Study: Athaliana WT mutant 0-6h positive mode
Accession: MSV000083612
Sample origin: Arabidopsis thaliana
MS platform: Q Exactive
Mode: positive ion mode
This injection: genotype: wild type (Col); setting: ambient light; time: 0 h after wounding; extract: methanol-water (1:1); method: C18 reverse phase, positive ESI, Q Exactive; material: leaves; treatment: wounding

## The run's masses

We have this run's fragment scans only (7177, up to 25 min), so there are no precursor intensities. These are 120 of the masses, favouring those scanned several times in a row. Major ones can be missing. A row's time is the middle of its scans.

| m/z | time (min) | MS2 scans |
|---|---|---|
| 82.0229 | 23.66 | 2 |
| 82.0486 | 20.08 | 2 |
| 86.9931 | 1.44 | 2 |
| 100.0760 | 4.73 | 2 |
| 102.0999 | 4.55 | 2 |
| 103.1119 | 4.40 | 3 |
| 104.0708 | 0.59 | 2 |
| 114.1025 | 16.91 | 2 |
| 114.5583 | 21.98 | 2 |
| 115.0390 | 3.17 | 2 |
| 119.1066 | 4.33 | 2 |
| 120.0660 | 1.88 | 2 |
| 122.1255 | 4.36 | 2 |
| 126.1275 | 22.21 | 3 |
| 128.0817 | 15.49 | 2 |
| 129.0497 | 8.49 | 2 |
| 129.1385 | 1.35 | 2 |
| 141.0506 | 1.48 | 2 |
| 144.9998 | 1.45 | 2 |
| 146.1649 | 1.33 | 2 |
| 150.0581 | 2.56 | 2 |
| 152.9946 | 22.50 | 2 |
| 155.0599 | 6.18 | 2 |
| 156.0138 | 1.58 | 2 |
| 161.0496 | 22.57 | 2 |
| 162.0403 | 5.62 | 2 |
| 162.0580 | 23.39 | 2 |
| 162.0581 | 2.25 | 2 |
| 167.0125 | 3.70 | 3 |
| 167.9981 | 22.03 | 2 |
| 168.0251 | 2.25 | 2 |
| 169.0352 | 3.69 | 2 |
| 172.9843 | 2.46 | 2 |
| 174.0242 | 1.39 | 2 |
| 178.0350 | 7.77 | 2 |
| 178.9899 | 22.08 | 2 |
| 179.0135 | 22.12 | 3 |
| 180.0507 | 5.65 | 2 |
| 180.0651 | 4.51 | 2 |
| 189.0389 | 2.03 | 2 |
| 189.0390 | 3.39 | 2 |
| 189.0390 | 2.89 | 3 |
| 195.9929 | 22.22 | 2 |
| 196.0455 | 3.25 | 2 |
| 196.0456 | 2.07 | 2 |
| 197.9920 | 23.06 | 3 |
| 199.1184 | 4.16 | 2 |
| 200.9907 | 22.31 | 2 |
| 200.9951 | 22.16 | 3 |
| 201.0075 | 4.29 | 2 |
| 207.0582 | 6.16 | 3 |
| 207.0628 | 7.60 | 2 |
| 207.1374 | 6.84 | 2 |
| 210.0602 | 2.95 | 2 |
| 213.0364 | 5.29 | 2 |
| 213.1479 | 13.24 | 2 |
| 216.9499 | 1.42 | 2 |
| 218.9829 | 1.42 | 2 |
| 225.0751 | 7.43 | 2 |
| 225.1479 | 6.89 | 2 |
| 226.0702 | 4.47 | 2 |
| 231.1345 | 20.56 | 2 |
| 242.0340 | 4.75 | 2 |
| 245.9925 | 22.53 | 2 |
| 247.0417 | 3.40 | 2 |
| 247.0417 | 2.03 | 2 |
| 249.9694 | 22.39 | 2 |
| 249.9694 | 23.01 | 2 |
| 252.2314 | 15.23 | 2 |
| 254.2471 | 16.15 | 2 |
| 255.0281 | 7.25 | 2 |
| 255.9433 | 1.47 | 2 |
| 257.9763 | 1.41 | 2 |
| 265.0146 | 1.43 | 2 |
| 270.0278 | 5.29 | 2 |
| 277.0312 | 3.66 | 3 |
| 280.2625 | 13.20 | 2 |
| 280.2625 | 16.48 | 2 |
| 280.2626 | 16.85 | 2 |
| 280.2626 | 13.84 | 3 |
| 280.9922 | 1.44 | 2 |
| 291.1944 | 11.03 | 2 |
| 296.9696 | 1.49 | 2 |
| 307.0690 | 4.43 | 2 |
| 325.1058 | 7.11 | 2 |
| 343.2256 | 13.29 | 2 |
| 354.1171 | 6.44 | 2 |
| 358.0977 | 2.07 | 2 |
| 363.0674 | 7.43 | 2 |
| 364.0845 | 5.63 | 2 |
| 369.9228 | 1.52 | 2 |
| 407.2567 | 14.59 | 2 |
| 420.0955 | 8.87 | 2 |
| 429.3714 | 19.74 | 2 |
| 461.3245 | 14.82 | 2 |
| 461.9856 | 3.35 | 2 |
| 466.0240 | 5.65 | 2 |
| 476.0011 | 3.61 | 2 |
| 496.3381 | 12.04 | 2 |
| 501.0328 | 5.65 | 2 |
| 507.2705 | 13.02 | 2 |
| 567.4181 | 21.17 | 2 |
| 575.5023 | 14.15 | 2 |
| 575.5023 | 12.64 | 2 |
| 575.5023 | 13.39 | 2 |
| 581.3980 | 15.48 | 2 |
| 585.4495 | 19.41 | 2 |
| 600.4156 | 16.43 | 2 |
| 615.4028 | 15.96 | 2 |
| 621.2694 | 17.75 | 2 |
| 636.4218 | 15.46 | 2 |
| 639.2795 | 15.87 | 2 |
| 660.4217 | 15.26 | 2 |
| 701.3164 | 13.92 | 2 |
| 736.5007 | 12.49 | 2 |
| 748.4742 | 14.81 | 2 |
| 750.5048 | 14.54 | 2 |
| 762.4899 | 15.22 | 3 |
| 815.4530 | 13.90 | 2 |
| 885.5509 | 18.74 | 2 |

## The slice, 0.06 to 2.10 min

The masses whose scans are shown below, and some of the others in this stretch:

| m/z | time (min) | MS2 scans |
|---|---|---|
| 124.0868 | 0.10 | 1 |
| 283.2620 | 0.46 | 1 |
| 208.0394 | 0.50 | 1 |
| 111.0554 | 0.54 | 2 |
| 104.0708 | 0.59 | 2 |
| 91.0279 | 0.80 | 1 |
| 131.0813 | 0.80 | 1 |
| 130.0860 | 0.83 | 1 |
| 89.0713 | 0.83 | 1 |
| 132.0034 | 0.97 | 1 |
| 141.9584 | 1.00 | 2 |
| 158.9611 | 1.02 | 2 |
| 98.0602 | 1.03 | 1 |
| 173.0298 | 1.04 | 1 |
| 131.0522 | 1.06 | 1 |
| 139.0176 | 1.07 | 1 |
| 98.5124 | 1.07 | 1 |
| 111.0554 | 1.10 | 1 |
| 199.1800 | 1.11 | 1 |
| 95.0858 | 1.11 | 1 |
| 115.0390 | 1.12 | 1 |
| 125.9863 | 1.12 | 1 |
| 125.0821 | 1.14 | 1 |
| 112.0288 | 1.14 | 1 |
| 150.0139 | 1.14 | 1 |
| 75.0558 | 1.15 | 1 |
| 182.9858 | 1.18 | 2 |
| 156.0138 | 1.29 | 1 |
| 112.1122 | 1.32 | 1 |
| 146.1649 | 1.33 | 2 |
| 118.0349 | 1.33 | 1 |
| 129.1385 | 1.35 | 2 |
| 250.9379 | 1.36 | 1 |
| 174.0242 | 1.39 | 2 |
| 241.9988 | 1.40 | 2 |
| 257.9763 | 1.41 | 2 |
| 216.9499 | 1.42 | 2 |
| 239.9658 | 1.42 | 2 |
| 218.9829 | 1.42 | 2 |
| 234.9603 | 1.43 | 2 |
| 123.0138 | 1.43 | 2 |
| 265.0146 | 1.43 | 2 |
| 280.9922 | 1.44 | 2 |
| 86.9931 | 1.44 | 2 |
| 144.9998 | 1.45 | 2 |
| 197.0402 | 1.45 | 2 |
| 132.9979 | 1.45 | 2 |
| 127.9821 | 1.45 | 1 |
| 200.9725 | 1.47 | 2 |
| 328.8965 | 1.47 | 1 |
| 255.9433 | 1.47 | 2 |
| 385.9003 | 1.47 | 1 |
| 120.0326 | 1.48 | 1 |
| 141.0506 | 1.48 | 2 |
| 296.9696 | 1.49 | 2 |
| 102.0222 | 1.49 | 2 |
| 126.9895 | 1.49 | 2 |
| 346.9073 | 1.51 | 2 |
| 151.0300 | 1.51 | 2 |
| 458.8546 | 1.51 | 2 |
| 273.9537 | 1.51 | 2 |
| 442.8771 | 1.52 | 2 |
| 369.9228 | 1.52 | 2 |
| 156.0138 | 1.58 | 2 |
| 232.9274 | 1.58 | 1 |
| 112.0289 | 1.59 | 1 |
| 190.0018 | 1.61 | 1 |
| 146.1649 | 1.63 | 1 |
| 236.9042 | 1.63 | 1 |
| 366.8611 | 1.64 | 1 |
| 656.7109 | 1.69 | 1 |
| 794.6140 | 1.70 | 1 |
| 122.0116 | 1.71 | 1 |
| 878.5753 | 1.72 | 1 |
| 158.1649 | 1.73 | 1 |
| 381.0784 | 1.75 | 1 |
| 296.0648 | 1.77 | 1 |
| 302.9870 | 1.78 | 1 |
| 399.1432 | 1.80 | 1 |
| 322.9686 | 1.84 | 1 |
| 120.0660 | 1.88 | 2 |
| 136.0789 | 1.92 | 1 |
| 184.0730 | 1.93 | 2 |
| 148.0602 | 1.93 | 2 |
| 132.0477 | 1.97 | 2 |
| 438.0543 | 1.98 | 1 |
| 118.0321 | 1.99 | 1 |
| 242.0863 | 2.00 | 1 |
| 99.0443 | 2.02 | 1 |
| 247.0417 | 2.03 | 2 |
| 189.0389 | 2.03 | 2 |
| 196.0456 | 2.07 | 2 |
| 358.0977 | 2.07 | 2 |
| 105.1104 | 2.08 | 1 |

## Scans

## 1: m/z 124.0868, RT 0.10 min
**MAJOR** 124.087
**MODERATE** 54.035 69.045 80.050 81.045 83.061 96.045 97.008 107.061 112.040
Ion formula C6H10N3+; adduct and structure open.
Annotated peaks: 54.035 C3H4N+ (loss of C3H6N2); 69.045 C3H5N2+ (loss of C3H5N); 80.050 C5H6N+ (loss of CH4N2); 81.045 C4H5N2+ (loss of C2H5N); 83.061 C4H7N2+ (loss of C2H3N); 107.061 C6H7N2+ (loss of NH3); 124.087 C6H10N3+ (precursor)

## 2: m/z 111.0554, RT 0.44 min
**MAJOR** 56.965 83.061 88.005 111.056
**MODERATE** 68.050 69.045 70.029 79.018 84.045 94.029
Ion formula C5H7N2O+; adduct and structure open.
Annotated peaks: 68.050 C4H6N+ (loss of HNCO); 69.045 C3H5N2+ (loss of C2H2O); 70.029 C3H4NO+ (loss of C2H3N); 83.061 C4H7N2+ (loss of CO); 84.045 C4H6NO+ (loss of HCN); 94.029 C5H4NO+ (loss of NH3); 111.056 C5H7N2O+ (precursor)

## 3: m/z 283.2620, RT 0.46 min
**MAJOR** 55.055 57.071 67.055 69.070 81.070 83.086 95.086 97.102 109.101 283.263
[M+H]+ of C18H34O2. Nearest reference: FA 18:1; the fit is partial. Belongs to fatty acid.
Annotated peaks: 55.055 C4H7+; 57.071 C4H9+; 67.055 C5H7+; 69.070 C5H9+; 81.070 C6H9+; 83.086 C6H11+; 95.086 C7H11+; 97.102 C7H13+; 109.101 C8H13+; 283.263 C18H35O2+ (precursor)

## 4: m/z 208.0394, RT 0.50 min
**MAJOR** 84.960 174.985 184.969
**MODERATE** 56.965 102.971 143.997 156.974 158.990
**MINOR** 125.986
Likely inorganic or metal-containing ion.

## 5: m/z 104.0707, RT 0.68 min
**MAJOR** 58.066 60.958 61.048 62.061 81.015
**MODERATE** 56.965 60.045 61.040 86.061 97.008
Ion C4H10NO2+, likely [M+H]+ of C4H9NO2; structure open. Much of the strong signal is not assigned to this ion.

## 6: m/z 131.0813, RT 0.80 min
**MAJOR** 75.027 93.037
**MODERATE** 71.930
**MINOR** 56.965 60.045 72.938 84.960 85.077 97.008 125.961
Best ion formula, uncertain: C5H11N2O2+. This ion alone may not settle the call. Much of the strong signal is not assigned to this ion.

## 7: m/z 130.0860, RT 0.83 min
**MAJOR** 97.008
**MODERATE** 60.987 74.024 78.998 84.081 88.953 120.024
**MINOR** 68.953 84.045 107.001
Best ion formula, uncertain: C6H12NO2+. Much of the strong signal is not assigned to this ion.

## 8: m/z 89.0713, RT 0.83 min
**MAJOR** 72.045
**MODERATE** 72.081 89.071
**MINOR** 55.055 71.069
Ion C3H9N2O+, likely [M+H]+ of C3H8N2O; structure open.
Possible structures for C3H8N2O [M+H]+ (probability): beta-alaninamide, NCCC(N)=O (20%); 1,1-Dimethylurea, CN(C)C(N)=O (8%); none of these (72%)
Annotated peaks: 72.045 C3H6NO+ (loss of NH3); 89.071 C3H9N2O+ (precursor)

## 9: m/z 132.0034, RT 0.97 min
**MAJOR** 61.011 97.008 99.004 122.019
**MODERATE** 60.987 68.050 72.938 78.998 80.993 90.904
No annotation.

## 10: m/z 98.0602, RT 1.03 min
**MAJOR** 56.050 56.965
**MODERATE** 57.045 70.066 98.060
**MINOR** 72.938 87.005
Ion C5H8NO+, likely [M+H]+ of C5H7NO; structure open.
Possible structures for C5H7NO [M+H]+ (probability): 3,5-dimethyl-1,2-oxazole, Cc1cc(C)on1 (8%); 2,5-Dimethyloxazole, Cc1cnc(C)o1 (5%); 2,4-Dimethyloxazole, Cc1coc(C)n1 (4%); 1-azabicyclo[2.2.0]hexan-3-one, O=C1CN2CCC12 (3%); none of these (80%)
Annotated peaks: 56.050 C3H6N+ (loss of C2H2O); 70.066 C4H8N+ (loss of CO); 98.060 C5H8NO+ (precursor)

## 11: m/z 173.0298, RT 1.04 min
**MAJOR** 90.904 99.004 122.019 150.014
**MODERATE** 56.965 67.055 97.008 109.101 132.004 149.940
Not annotated.

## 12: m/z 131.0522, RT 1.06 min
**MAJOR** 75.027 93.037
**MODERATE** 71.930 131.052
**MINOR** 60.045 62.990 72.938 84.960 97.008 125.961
Best ion formula, uncertain: C6H11OS+. The call may need more than this one scan.
Annotated peaks: 75.027 C3H7S+ (loss of C3H4O); 93.037 C3H9OS+ (loss of C3H2); 131.052 C6H11OS+ (precursor)

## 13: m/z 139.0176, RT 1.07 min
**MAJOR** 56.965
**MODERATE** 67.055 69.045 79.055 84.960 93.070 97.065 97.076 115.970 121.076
Likely calcium adduct ion: CaC4H7N2O+. This scan alone may not settle the call.

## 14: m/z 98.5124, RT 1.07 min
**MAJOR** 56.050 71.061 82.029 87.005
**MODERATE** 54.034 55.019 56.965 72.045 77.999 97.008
No annotation.

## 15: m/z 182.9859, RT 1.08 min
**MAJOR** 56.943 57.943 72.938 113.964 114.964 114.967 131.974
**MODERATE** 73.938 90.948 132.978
Likely inorganic or metal-containing ion.

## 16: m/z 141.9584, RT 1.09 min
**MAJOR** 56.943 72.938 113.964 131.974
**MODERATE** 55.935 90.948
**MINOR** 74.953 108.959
Likely inorganic or metal-containing ion.

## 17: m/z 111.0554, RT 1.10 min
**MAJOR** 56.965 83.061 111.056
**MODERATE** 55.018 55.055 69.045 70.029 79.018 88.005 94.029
Ion formula C5H7N2O+; adduct and structure open.
Annotated peaks: 55.018 C3H3O+ (loss of C2H4N2); 55.055 C4H7+ (loss of CN2O); 69.045 C3H5N2+ (loss of C2H2O); 70.029 C3H4NO+ (loss of C2H3N); 83.061 C4H7N2+ (loss of CO); 94.029 C5H4NO+ (loss of NH3); 111.056 C5H7N2O+ (precursor)

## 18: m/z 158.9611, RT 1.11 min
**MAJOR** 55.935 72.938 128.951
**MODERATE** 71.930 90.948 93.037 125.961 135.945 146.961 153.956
Likely inorganic or metal-containing ion.

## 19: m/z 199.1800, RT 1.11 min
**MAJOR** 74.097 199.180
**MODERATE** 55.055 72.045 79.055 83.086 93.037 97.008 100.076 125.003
Ion C11H23N2O+, likely [M+H]+ of C11H22N2O; structure open.
Possible structures for C11H22N2O [M+H]+ (probability): 3-cyclohexyl-1,1-diethylurea, CCN(CC)C(=O)NC1CCCCC1 (21%); 1-butyl-3-cyclohexylurea, CCCCNC(=O)NC1CCCCC1 (4%); none of these (75%)
Annotated peaks: 55.055 C4H7+; 72.045 C3H6NO+; 74.097 C4H12N+; 79.055 C6H7+; 83.086 C6H11+; 100.076 C5H10NO+ (loss of C6H13N); 199.180 C11H23N2O+ (precursor)

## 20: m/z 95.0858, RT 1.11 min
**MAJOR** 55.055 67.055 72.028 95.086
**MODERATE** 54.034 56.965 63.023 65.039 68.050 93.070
Best ion formula, uncertain: C7H11+.

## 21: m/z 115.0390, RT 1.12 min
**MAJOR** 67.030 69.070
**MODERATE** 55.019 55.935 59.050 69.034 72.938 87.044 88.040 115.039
Ion C5H7O3+, likely [M+H]+ of C5H6O3; structure open. Much of the strong signal is not assigned to this ion.

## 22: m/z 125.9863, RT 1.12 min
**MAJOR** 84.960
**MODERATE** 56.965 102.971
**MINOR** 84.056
Likely calcium adduct ion: CaC3H4NO2+.

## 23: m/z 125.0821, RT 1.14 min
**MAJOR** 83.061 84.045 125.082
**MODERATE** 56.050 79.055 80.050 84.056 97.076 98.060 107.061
Ion formula C5H9N4+; adduct and structure open.

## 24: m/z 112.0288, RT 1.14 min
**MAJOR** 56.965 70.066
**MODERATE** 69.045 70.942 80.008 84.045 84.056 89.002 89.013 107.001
Unassigned.

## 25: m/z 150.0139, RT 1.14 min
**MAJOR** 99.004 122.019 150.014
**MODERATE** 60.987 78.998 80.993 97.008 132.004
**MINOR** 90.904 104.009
Precursor loses H2O to 132.004, CO to 122.019.

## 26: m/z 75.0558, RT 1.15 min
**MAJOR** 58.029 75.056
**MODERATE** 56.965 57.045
Best ion formula, uncertain: C2H7N2O+.
Possible structures for C2H6N2O [M+H]+ (probability): Acethydrazide, CC(=O)NN (11%); 1-hydroxyaziridin-2-amine, NC1CN1O (11%); Methylurea, CNC(N)=O (6%); 3-aminoaziridin-2-ol, NC1NC1O (6%); none of these (66%)
Annotated peaks: 57.045 C2H5N2+ (loss of H2O); 58.029 C2H4NO+ (loss of NH3); 75.056 C2H7N2O+ (precursor)

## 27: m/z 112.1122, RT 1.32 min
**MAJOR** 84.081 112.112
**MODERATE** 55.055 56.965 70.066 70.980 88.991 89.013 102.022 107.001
Ion formula C7H14N+; adduct and structure open. This scan alone may not settle the call.

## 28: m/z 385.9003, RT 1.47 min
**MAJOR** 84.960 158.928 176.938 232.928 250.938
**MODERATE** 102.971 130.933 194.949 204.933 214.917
Likely inorganic or metal-containing ion.

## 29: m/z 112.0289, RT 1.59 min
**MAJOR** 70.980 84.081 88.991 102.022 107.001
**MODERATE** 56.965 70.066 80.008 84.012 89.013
Unassigned.

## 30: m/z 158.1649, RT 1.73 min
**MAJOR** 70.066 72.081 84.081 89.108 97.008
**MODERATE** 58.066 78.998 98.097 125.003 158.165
Ion C8H20N3+, likely [M+H]+ of C8H19N3; structure open. Class: Organonitrogen compounds.
Possible structures for C8H19N3 [M+H]+ (probability): NCC=CCNCCCCN (in silico) (12%); N'-[3-(aziridin-1-yl)propyl]propane-1,3-diamine, NCCCNCCCN1CC1 (7%); none of these (81%)
Annotated peaks: 58.066 C3H8N+; 70.066 C4H8N+ (loss of C4H12N2); 72.081 C4H10N+ (loss of C4H10N2); 84.081 C5H10N+ (loss of C3H10N2); 89.108 C4H13N2+ (loss of C4H7N); 98.097 C6H12N+ (loss of C2H8N2); 158.165 C8H20N3+ (precursor)

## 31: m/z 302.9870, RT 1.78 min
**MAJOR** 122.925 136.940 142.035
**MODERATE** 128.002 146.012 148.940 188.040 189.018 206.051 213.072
Precursor loses C6H12O6 to 122.925.

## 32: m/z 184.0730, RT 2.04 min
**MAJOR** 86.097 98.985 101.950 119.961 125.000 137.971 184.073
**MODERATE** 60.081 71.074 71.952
[M]+ of C5H15NO4P, probably Phosphocholine, C[N+](C)(C)CCOP(=O)([O-])O.
Possible structures for C5H14NO4P [M]+ (probability): Phosphocholine, C[N+](C)(C)CCOP(=O)([O-])O (83%); none of these (17%)
Annotated peaks: 60.081 C3H10N+ protonated trimethylamine; 86.097 C5H12N+ (loss of H3PO4); 98.985 H4O4P+ (loss of C5H11N); 125.000 C2H6O4P+ (loss of C3H9N); 184.073 C5H15NO4P+ (precursor)

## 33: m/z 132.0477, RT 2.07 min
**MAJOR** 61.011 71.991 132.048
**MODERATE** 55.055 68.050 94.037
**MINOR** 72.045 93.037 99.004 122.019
Ion C5H10NOS+, likely [M+H]+ of C5H9NOS; structure open.
Possible structures for C5H9NOS [M+H]+ (probability): 3-cyanopropyl-methyl-oxidosulfanium, C[S+]([O-])CCCC#N (19%); none of these (81%)
Annotated peaks: 55.055 C4H7+ (loss of CH3NOS); 61.011 C2H5S+ (loss of C3H5NO); 68.050 C4H6N+ (loss of CH4OS); 71.991 C2H2NS+ (loss of C3H8O); 132.048 C5H10NOS+ (precursor)

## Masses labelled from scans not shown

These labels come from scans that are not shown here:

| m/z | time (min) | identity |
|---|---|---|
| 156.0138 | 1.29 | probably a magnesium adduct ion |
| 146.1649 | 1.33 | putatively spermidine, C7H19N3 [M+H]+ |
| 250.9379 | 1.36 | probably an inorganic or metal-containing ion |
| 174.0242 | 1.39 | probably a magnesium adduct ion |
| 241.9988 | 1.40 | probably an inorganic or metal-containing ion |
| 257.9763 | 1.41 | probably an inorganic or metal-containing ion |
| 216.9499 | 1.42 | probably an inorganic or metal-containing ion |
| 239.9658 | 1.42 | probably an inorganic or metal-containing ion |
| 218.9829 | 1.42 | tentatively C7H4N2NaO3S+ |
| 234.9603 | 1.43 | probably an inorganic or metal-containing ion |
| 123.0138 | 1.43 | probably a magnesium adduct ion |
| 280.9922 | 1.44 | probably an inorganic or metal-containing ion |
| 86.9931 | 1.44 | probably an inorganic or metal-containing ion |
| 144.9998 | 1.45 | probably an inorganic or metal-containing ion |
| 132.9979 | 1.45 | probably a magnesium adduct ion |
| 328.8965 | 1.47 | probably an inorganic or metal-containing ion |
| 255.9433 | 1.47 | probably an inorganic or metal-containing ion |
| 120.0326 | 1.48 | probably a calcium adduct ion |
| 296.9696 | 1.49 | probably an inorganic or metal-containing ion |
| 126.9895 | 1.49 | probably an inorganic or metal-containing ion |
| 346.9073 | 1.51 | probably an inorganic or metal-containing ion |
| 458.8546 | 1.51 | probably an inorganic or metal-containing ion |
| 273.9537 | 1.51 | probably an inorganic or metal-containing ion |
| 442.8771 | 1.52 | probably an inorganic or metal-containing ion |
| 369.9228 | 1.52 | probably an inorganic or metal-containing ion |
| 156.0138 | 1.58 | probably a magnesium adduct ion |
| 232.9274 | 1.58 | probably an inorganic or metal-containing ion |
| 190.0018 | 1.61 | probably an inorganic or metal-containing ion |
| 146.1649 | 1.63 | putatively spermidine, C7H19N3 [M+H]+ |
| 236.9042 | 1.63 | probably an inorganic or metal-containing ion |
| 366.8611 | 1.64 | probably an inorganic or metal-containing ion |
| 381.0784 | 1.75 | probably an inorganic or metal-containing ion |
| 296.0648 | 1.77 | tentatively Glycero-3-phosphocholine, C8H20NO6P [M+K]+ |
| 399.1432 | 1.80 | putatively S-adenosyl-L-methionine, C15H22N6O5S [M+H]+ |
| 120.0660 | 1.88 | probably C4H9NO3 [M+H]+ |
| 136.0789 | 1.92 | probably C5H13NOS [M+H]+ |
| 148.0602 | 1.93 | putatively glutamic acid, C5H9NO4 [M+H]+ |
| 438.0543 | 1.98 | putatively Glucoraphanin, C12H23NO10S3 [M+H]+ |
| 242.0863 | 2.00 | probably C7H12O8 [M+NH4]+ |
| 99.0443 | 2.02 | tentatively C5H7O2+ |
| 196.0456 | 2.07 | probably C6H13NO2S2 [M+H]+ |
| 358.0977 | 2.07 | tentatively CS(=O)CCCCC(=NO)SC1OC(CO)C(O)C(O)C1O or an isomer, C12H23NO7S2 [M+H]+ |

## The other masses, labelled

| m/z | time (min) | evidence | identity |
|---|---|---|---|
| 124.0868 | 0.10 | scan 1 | C6H10N3+ |
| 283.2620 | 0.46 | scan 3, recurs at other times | tentatively FA 18:1 or an isomer, C18H34O2 [M+H]+ (perhaps background, or a peak's tail) |
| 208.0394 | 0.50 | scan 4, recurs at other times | probably an inorganic or metal-containing ion (perhaps background, or a peak's tail) |
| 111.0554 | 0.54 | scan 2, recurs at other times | C5H7N2O+ (perhaps background, or a peak's tail) |
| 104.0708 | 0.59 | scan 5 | probably C4H9NO2 [M+H]+ (the spectrum may be mixed) |
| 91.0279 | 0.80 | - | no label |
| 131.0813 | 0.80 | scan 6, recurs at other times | tentatively C5H11N2O2+ (the spectrum may be mixed) (perhaps background, or a peak's tail) |
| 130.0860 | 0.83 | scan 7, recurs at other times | tentatively C6H12NO2+ (the spectrum may be mixed) (perhaps background, or a peak's tail) |
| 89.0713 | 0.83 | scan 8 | probably C3H8N2O [M+H]+ |
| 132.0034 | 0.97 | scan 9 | no label |
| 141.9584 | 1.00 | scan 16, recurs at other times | probably an inorganic or metal-containing ion (perhaps background, or a peak's tail) |
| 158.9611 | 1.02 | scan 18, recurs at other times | probably an inorganic or metal-containing ion (perhaps background, or a peak's tail) |
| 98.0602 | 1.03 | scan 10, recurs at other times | probably C5H7NO [M+H]+ (perhaps background, or a peak's tail) |
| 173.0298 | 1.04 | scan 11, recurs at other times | no label (perhaps background, or a peak's tail) |
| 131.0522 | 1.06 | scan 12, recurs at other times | tentatively C6H11OS+ (perhaps background, or a peak's tail) |
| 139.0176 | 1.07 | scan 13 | probably a calcium adduct ion |
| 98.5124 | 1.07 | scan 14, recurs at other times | no label (perhaps background, or a peak's tail) |
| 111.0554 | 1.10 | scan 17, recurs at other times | C5H7N2O+ (perhaps background, or a peak's tail) |
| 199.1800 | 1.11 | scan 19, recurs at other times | probably C11H22N2O [M+H]+ (perhaps background, or a peak's tail) |
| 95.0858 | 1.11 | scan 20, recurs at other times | tentatively C7H11+ (perhaps background, or a peak's tail) |
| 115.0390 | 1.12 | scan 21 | probably C5H6O3 [M+H]+ (the spectrum may be mixed) |
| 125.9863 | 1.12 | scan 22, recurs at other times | probably a calcium adduct ion (perhaps background, or a peak's tail) |
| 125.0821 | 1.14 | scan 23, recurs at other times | probably C5H9N4+ (perhaps background, or a peak's tail) |
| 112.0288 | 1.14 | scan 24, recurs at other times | no label (perhaps background, or a peak's tail) |
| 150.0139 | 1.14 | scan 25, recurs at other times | no label (perhaps background, or a peak's tail) |
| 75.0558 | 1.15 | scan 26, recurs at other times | tentatively C2H7N2O+ (perhaps background, or a peak's tail) |
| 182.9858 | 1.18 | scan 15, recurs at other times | probably an inorganic or metal-containing ion (perhaps background, or a peak's tail) |
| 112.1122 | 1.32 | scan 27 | probably C7H14N+ |
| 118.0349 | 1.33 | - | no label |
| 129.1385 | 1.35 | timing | probably [M+H-NH3]+ of the molecule that gives 146.1649 (putatively spermidine) |
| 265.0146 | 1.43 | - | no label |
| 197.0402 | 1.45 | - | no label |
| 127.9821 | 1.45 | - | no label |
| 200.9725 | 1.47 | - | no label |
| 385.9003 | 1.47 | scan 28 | probably an inorganic or metal-containing ion |
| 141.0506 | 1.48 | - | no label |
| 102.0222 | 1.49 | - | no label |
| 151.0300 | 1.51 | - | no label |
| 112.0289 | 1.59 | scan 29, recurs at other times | no label (perhaps background, or a peak's tail) |
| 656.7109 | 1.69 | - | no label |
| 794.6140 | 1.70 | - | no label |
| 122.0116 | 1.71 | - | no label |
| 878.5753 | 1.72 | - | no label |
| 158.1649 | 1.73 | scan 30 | probably C8H19N3 [M+H]+ |
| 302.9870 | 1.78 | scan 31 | no label |
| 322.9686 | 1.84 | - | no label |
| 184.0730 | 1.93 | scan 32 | likely Phosphocholine, C5H15NO4P [M]+ |
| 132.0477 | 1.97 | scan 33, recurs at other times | probably C5H9NOS [M+H]+ (perhaps background, or a peak's tail) |
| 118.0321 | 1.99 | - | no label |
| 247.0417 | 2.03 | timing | probably [M+Na]+ of the molecule that gives 242.0863 (C7H12O8) |
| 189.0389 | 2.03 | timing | probably [M+H-2H2O]+ of the molecule that gives 242.0863 (C7H12O8) |
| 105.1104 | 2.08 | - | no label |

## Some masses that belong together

- At 1.33 min, 2 masses probably come from one molecule, putatively spermidine (C7H19N3): 146.1649 [M+H]+ and 129.1385 [M+H-NH3]+.
- At 2.00 min, 3 masses probably come from one molecule, C7H12O8: 242.0863 [M+NH4]+, 247.0417 [M+Na]+ and 189.0389 [M+H-2H2O]+.